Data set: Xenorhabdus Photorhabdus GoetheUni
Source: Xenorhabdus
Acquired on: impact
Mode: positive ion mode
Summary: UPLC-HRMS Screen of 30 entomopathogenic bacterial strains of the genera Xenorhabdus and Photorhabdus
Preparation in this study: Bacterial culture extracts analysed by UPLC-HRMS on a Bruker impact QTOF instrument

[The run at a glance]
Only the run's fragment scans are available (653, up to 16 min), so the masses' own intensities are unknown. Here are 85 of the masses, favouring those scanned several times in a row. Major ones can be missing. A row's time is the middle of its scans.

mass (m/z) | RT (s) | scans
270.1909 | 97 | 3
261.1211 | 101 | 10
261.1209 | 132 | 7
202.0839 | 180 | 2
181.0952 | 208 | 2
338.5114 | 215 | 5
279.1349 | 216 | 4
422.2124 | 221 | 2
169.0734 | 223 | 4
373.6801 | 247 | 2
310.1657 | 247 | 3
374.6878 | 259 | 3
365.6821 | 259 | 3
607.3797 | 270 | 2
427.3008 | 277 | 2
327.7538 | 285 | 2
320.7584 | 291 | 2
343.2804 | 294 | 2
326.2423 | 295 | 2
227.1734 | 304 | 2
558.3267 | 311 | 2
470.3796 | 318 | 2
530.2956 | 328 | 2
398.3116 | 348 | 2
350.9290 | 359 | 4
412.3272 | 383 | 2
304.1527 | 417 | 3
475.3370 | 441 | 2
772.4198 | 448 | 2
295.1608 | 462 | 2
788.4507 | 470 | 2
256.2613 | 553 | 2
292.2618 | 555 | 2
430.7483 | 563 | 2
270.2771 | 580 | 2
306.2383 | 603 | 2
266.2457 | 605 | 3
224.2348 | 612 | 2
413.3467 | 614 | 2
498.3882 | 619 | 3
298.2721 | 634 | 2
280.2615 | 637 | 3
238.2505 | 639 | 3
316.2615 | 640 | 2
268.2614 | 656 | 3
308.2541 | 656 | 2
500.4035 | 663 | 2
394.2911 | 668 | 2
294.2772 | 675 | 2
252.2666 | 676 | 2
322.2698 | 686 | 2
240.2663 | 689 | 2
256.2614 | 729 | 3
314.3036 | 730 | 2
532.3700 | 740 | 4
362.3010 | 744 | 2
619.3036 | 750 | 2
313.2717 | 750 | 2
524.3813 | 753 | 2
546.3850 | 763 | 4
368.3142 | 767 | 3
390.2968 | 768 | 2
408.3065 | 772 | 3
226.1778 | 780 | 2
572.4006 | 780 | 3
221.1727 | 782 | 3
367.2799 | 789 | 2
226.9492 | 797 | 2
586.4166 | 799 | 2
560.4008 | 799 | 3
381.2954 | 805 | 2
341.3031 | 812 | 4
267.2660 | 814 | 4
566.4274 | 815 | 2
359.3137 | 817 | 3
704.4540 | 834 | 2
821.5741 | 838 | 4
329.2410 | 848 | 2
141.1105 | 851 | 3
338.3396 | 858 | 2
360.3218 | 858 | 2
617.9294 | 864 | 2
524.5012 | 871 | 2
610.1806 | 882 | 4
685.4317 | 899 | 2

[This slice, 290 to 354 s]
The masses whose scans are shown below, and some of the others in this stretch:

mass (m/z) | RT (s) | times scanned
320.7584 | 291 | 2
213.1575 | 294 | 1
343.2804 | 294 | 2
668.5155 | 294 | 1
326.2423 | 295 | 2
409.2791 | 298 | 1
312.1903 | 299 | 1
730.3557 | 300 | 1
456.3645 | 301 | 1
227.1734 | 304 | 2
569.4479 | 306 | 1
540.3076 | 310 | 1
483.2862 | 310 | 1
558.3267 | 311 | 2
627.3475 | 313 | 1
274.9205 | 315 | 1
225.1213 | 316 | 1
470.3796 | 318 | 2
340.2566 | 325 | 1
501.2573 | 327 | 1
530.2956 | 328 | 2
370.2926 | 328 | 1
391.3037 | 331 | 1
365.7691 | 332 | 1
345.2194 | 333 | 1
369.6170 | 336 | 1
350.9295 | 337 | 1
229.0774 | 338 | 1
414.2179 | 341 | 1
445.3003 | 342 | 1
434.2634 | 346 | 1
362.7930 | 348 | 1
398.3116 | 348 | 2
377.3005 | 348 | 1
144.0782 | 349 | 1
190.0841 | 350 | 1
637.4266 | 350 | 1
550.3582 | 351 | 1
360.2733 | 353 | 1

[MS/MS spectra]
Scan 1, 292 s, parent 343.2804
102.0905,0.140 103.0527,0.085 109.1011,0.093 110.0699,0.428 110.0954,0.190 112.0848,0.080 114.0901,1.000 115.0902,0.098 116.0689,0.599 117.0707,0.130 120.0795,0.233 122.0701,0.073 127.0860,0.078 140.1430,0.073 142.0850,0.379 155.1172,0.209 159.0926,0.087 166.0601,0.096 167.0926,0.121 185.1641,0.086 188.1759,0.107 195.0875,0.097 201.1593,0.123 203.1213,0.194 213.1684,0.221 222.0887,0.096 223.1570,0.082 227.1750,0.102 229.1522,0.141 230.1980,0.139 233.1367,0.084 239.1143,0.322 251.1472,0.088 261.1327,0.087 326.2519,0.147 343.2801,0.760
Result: Precursor loses NH3 to 326.2519. Small ions: 140.1430 C9H18N+, 116.0689 C5H10NO2+, 109.1011 C8H13+. Formula: undetermined. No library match.

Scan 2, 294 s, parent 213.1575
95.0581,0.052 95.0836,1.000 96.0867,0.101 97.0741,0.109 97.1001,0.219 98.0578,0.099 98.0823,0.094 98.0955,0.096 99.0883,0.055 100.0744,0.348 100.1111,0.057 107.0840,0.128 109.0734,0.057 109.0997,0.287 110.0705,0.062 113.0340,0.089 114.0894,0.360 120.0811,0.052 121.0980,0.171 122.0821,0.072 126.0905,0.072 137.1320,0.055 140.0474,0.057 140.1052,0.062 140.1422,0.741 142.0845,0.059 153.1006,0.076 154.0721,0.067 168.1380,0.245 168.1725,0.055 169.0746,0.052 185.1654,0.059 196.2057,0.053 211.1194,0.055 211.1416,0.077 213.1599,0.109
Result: Likely formula C11H20N2O2 ([M+H]+, ion C11H21N2O2+). Class: Carboxylic acids and derivatives. A better scan would help confirm this.
Annotated peaks: 95.0581 C5H7N2+; 95.0836 C7H11+; 97.0741 C5H9N2+; 97.1001 C7H13+; 98.0578 C5H8NO+; 98.0955 C6H12N+; 100.0744 C5H10NO+; 100.1111 C6H14N+; 107.0840 C8H11+; 109.0734 C6H9N2+; 109.0997 C8H13+; 113.0340 C4H5N2O2+; 114.0894 C6H12NO+; 120.0811 C8H10N+; 126.0905 C7H12NO+; 137.1320 C10H17+; 140.1052 C8H14NO+; 140.1422 C9H18N+; 142.0845 C7H12NO2+; 153.1006 C8H13N2O+; 168.1380 C10H18NO+; 213.1599 C11H21N2O2+ (precursor)
Candidates for C11H20N2O2 [M+H]+, with the chance of each: 0.11 CCCCCC(=O)NC1CCCNC1=O (in silico); 0.04 3-methyl-N-(2-oxopiperidin-3-yl)pentanamide, CCC(C)CC(=O)NC1CCCNC1=O; 0.04 2-ethyl-N-(2-oxopiperidin-3-yl)butanamide, CCC(CC)C(=O)NC1CCCNC1=O; 0.03 4-methyl-N-(2-oxopiperidin-3-yl)pentanamide, CC(C)CCC(=O)NC1CCCNC1=O; 0.03 CC(C)C(C)C(=O)NC1CCCNC1=O (in silico); 0.75 other

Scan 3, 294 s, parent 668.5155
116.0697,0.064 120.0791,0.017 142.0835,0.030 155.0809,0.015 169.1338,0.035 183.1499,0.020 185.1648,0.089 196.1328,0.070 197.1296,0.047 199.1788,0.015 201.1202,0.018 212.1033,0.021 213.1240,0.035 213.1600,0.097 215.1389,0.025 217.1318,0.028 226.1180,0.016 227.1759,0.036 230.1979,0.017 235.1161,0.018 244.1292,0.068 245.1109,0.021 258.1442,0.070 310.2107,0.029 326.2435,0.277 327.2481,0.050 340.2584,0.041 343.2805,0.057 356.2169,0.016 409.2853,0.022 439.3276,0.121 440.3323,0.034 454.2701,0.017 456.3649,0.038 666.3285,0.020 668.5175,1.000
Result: Likely formula C33H65N9O5 ([M+H]+, ion C33H66N9O5+). Class: Carboxylic acids and derivatives.
Annotated peaks: 116.0697 C5H10NO2+; 120.0791 C8H10N+; 155.0809 C7H11N2O2+; 169.1338 C9H17N2O+; 185.1648 C10H21N2O+; 196.1328 C11H18NO2+; 197.1296 C15H17+; 199.1788 C11H23N2O+; 217.1318 C13H17N2O+; 227.1759 C17H23+; 235.1161 C11H15N4O2+; 454.2701 C20H36N7O5+; 668.5175 C33H66N9O5+ (precursor)

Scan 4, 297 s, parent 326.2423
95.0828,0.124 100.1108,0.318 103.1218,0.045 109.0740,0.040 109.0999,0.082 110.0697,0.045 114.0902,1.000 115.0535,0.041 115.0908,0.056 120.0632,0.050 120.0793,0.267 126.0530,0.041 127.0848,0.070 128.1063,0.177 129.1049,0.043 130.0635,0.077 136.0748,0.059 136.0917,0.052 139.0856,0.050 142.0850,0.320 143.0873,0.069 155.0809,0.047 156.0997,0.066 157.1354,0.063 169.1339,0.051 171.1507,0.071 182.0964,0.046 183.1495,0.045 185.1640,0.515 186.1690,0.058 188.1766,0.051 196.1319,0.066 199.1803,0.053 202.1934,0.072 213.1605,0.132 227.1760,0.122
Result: Small ions: 169.1339 C9H17N2O+, 100.1108 C6H14N+. Tentative formulas, best first: C17H32N3O3+, score 0.30. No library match.

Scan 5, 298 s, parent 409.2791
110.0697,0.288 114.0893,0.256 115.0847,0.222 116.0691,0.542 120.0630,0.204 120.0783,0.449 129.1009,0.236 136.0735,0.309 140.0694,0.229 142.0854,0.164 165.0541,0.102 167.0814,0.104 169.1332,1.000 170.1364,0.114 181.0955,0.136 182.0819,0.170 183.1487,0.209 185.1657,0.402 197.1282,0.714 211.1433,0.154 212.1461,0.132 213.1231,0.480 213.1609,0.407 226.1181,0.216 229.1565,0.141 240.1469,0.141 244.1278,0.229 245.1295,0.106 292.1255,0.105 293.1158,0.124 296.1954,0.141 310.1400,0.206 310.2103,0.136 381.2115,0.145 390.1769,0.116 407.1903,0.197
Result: Small ions: 120.0630 C4H10NO3+, 116.0691 C5H10NO2+, 115.0847 C5H11N2O+. Formula: undetermined. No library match.

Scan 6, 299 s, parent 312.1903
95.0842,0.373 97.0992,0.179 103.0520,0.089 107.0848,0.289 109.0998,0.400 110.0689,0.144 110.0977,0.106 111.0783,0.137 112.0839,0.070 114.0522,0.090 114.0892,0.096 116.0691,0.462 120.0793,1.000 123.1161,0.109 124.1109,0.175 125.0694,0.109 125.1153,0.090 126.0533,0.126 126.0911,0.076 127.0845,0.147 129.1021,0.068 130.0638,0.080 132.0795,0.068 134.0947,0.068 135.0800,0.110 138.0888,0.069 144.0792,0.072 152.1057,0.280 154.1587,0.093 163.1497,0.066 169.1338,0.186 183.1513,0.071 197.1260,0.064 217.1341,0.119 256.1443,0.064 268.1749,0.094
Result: Small ions: 169.1338 C9H17N2O+, 154.1587 C10H20N+, 123.1161 C9H15+, 116.0691 C5H10NO2+, 97.0992 C7H13+. Tentative formulas, best first: C15H26N3O4+, score 0.38. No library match.

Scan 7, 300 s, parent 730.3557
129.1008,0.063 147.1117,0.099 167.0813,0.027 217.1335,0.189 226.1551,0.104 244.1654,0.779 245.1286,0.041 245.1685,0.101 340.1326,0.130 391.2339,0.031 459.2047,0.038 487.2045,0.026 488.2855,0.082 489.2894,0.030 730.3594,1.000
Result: Likely formula C35H51N7O8S ([M+H]+, ion C35H52N7O8S+).
Annotated peaks: 147.1117 C6H15N2O2+; 730.3594 C35H52N7O8S+ (precursor)
Candidates for C35H51N7O8S [M+H]+, with the chance of each: 0.23 CSCCC(NC(=O)C1CCC(=O)N1)C(=O)N1CCCC1C(=O)NC(Cc1ccccc1)C(=O)N1CCCC1C(=O)NC(CCCCN)C(=O)O (in silico); 0.77 other

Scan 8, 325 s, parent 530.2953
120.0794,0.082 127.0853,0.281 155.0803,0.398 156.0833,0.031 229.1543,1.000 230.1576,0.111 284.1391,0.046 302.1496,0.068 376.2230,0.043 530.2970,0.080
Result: Likely formula C27H39N5O6 ([M+H]+, ion C27H40N5O6+). Class: Polypeptides.
Annotated peaks: 120.0794 C8H10N+; 127.0853 C6H11N2O+; 155.0803 C7H11N2O2+; 302.1496 C16H20N3O3+; 530.2970 C27H40N5O6+ (precursor)
Candidates for C27H39N5O6 [M+H]+, with the chance of each: 0.49 CCC(C)C(NC(=O)C1CCCN1C(=O)C(Cc1ccccc1)NC(=O)C1CCCN1C(=O)CN)C(=O)O; 0.21 CC(C)CC(NC(=O)C1CCCN1C(=O)C(Cc1ccccc1)NC(=O)C1CCCN1C(=O)CN)C(=O)O; 0.30 other

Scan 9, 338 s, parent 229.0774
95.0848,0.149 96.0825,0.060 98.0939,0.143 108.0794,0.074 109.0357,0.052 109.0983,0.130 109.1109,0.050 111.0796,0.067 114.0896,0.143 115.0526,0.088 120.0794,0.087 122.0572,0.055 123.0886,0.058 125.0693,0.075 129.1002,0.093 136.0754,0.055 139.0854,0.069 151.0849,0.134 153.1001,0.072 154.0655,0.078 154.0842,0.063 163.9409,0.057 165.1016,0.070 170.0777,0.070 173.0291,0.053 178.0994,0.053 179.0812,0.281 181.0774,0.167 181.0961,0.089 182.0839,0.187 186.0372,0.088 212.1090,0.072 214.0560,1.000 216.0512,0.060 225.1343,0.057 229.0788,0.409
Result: Tentative composition C13H13N2S+. The call may need more than this one scan.
Annotated peaks: 108.0794 C7H10N+; 115.0526 C9H7+; 120.0794 C8H10N+; 186.0372 C11H8NS+; 229.0788 C13H13N2S+ (precursor)
Candidates for C13H12N2S [M+H]+, with the chance of each: 0.19 1-methyl-4-methylthio-beta-carboline, CSc1cnc(C)c2[nH]c3ccccc3c12; 0.81 other

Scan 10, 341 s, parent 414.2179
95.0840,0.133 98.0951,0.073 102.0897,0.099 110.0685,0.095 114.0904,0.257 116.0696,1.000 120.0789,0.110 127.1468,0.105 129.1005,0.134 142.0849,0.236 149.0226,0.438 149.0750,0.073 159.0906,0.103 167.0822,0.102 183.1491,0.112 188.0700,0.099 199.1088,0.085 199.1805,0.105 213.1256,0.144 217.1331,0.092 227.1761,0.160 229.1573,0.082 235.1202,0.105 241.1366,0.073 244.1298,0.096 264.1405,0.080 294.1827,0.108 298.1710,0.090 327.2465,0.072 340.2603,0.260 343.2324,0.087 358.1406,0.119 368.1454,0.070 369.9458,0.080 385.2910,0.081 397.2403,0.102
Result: Small ions: 127.1468 C9H19+, 116.0696 C5H10NO2+, 98.0951 C6H12N+. Formula: undetermined. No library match.

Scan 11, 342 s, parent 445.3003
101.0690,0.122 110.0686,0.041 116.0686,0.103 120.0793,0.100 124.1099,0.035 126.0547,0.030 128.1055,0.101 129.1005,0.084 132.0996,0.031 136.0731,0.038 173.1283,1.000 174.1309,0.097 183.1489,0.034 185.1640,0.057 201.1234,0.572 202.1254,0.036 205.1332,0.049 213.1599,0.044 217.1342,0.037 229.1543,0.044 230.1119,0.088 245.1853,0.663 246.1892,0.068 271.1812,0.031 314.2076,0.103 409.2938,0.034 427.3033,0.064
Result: Likely formula C21H40N4O6 ([M+H]+, ion C21H41N4O6+).
Annotated peaks: 101.0690 C4H9N2O+; 110.0686 C5H8N3+; 116.0686 C5H10NO2+; 120.0793 C8H10N+; 128.1055 C7H14NO+; 173.1283 C8H17N2O2+; 185.1640 C10H21N2O+; 205.1332 C12H17N2O+; 230.1119 C9H16N3O4+; 245.1853 C12H25N2O3+

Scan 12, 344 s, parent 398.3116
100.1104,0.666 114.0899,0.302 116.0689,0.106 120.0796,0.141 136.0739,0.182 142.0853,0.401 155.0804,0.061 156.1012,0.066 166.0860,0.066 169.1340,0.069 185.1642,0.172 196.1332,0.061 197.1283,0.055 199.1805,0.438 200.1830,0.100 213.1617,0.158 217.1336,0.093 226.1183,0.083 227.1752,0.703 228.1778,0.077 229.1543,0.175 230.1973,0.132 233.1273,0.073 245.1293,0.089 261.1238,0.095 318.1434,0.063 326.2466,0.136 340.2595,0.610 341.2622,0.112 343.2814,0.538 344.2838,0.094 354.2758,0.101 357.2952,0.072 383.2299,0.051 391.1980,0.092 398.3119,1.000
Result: Small ions: 116.0689 C5H10NO2+, 100.1104 C6H14N+. Formula: undetermined. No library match.

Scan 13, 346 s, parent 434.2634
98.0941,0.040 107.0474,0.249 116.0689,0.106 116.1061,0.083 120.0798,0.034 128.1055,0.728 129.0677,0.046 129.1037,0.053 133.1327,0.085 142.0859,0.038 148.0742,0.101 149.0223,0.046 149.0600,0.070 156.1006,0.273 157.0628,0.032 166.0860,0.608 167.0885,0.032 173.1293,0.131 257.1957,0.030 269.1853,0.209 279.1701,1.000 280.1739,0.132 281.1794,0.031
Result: Likely formula C23H35N3O5 ([M+H]+, ion C23H36N3O5+). Class: Carboxylic acids and derivatives.
Annotated peaks: 107.0474 C7H7O+; 116.0689 C5H10NO2+; 116.1061 C6H14NO+; 128.1055 C7H14NO+; 129.0677 C10H9+; 133.1327 C6H17N2O+; 148.0742 C9H10NO+; 149.0223 C8H5O3+; 149.0600 C9H9O2+; 156.1006 C8H14NO2+; 166.0860 C9H12NO2+; 173.1293 C13H17+
Candidates for C23H35N3O5 [M+H]+, with the chance of each: 0.13 CC(=O)NC(CC(C)C)C(=O)NC(CC(C)C)C(=O)NC(C=O)Cc1ccc(O)cc1 (in silico); 0.87 other

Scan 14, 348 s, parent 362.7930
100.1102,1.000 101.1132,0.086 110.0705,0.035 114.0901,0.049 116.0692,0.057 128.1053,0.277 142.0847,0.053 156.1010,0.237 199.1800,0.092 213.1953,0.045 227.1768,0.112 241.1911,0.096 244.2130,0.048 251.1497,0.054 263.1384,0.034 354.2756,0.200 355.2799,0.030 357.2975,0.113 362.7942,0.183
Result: Small ions: 116.0692 C5H10NO2+, 100.1102 C6H14N+. Formula: undetermined. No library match.

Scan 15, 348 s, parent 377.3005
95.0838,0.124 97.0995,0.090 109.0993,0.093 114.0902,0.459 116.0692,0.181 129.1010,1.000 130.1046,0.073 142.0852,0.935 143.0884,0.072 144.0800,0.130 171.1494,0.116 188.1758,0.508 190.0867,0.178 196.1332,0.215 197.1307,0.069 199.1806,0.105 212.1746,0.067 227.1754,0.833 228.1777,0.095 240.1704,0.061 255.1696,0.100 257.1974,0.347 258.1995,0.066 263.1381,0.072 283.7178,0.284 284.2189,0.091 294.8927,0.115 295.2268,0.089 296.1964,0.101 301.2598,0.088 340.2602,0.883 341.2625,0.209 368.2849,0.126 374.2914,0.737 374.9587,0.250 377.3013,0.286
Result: Small ions: 171.1494 C9H19N2O+, 116.0692 C5H10NO2+, 97.0995 C7H13+. Formula: undetermined. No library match.

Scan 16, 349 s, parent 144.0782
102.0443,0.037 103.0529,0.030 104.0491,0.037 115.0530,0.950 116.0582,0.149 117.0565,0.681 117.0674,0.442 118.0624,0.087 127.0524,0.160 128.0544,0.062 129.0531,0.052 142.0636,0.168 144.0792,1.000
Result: The ion is C10H10N+.
Annotated peaks: 115.0530 C9H7+; 117.0674 C9H9+; 127.0524 C10H7+; 144.0792 C10H10N+ (precursor)

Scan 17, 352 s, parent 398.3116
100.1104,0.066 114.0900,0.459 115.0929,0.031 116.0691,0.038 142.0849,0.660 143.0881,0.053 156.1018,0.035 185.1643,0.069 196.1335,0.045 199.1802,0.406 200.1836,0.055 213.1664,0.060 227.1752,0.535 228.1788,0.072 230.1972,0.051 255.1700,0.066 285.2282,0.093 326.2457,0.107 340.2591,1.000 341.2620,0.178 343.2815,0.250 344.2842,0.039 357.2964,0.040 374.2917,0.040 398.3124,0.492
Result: Small ions: 100.1104 C6H14N+. Formula: undetermined. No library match.

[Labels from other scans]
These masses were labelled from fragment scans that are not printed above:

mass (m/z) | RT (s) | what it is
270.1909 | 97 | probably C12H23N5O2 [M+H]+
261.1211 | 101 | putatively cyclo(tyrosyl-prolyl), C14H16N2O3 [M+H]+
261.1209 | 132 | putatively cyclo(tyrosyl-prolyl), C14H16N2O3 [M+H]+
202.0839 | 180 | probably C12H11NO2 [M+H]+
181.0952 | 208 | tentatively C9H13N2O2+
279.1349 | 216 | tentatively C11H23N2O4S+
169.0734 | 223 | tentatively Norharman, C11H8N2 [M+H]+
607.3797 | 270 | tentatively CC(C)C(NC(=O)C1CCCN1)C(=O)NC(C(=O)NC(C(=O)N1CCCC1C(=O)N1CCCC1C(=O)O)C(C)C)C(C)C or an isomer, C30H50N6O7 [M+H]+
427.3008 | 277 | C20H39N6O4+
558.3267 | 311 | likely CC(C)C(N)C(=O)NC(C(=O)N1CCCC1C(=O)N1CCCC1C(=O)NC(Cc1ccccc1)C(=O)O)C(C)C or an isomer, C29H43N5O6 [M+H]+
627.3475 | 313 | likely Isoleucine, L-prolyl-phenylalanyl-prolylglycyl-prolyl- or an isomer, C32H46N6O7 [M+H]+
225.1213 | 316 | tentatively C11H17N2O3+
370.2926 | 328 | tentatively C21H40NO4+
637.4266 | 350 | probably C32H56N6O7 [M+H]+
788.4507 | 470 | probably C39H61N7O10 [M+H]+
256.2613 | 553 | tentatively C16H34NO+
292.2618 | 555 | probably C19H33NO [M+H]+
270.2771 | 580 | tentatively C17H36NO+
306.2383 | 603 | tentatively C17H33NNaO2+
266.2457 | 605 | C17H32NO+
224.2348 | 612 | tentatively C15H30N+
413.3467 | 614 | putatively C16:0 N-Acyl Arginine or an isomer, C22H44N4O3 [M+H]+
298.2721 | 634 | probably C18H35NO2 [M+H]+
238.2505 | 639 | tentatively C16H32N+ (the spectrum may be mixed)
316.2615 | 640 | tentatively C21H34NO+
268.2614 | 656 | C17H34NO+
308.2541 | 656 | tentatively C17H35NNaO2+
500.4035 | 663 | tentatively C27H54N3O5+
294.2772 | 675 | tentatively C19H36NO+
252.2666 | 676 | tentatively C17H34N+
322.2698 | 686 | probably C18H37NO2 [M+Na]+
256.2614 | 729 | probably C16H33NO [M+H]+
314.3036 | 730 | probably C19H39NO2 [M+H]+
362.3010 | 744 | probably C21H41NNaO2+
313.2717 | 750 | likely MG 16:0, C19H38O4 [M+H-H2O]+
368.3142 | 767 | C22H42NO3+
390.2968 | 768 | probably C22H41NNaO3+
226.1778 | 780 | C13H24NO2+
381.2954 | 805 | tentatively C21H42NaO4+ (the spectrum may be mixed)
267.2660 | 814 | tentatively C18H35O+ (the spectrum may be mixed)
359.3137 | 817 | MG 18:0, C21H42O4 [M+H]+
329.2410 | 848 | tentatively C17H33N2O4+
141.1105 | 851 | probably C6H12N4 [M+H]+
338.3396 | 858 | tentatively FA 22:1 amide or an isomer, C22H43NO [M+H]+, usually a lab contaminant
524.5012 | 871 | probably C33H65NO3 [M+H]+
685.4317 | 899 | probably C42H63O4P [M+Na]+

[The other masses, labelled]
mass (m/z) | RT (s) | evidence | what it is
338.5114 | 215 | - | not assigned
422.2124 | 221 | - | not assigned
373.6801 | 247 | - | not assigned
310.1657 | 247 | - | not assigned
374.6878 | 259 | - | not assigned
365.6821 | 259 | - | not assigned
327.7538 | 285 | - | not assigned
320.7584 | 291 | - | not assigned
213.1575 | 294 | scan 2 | probably C11H20N2O2 [M+H]+
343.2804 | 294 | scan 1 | not assigned
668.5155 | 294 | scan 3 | probably C33H65N9O5 [M+H]+
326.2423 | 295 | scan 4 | not assigned
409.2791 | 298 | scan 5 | not assigned
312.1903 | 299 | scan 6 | not assigned
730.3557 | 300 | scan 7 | probably C35H51N7O8S [M+H]+
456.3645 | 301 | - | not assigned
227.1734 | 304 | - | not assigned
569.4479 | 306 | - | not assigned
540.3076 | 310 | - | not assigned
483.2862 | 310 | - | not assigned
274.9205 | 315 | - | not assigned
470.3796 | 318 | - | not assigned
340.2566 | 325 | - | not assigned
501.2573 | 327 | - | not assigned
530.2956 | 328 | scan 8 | probably C27H39N5O6 [M+H]+
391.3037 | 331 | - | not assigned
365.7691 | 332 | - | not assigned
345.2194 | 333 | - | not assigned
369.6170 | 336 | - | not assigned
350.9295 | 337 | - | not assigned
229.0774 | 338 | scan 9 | tentatively C13H13N2S+
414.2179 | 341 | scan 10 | not assigned
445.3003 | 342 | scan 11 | probably C21H40N4O6 [M+H]+
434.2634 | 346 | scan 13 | probably C23H35N3O5 [M+H]+
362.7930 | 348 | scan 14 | not assigned
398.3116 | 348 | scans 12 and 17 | not assigned
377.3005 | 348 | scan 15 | not assigned
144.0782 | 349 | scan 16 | C10H10N+
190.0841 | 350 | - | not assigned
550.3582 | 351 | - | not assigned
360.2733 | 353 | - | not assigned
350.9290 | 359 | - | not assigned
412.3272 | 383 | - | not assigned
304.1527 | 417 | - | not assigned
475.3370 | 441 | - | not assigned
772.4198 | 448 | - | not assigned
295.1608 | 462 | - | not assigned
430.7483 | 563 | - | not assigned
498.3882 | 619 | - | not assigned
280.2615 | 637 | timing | probably [M+H-H2O]+ of the molecule that gives 298.2721 (C18H35NO2)
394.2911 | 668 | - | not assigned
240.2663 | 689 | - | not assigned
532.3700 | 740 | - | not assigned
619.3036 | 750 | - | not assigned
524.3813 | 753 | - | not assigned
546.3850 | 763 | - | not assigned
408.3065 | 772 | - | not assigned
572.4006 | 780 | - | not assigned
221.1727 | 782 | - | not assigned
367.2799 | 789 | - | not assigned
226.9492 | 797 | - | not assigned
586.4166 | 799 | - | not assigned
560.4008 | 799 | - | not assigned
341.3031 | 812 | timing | probably [M+H-H2O]+ of the molecule that gives 359.3137 (MG 18:0)
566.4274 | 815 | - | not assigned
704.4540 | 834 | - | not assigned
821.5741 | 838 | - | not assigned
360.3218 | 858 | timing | probably [M+Na]+ of the molecule that gives 338.3396 (tentatively FA 22:1 amide or an isomer), usually a lab contaminant
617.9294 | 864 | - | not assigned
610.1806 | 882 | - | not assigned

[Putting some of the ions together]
- At 634 s, 2 masses probably come from one molecule, C18H35NO2: 298.2721 [M+H]+ and 280.2615 [M+H-H2O]+.
- At 817 s, 2 masses probably come from one molecule, MG 18:0 (C21H42O4): 359.3137 [M+H]+ and 341.3031 [M+H-H2O]+.
- At 858 s, 2 masses probably come from one molecule, tentatively FA 22:1 amide or an isomer (C22H43NO), usually a lab contaminant: 338.3396 [M+H]+ and 360.3218 [M+Na]+.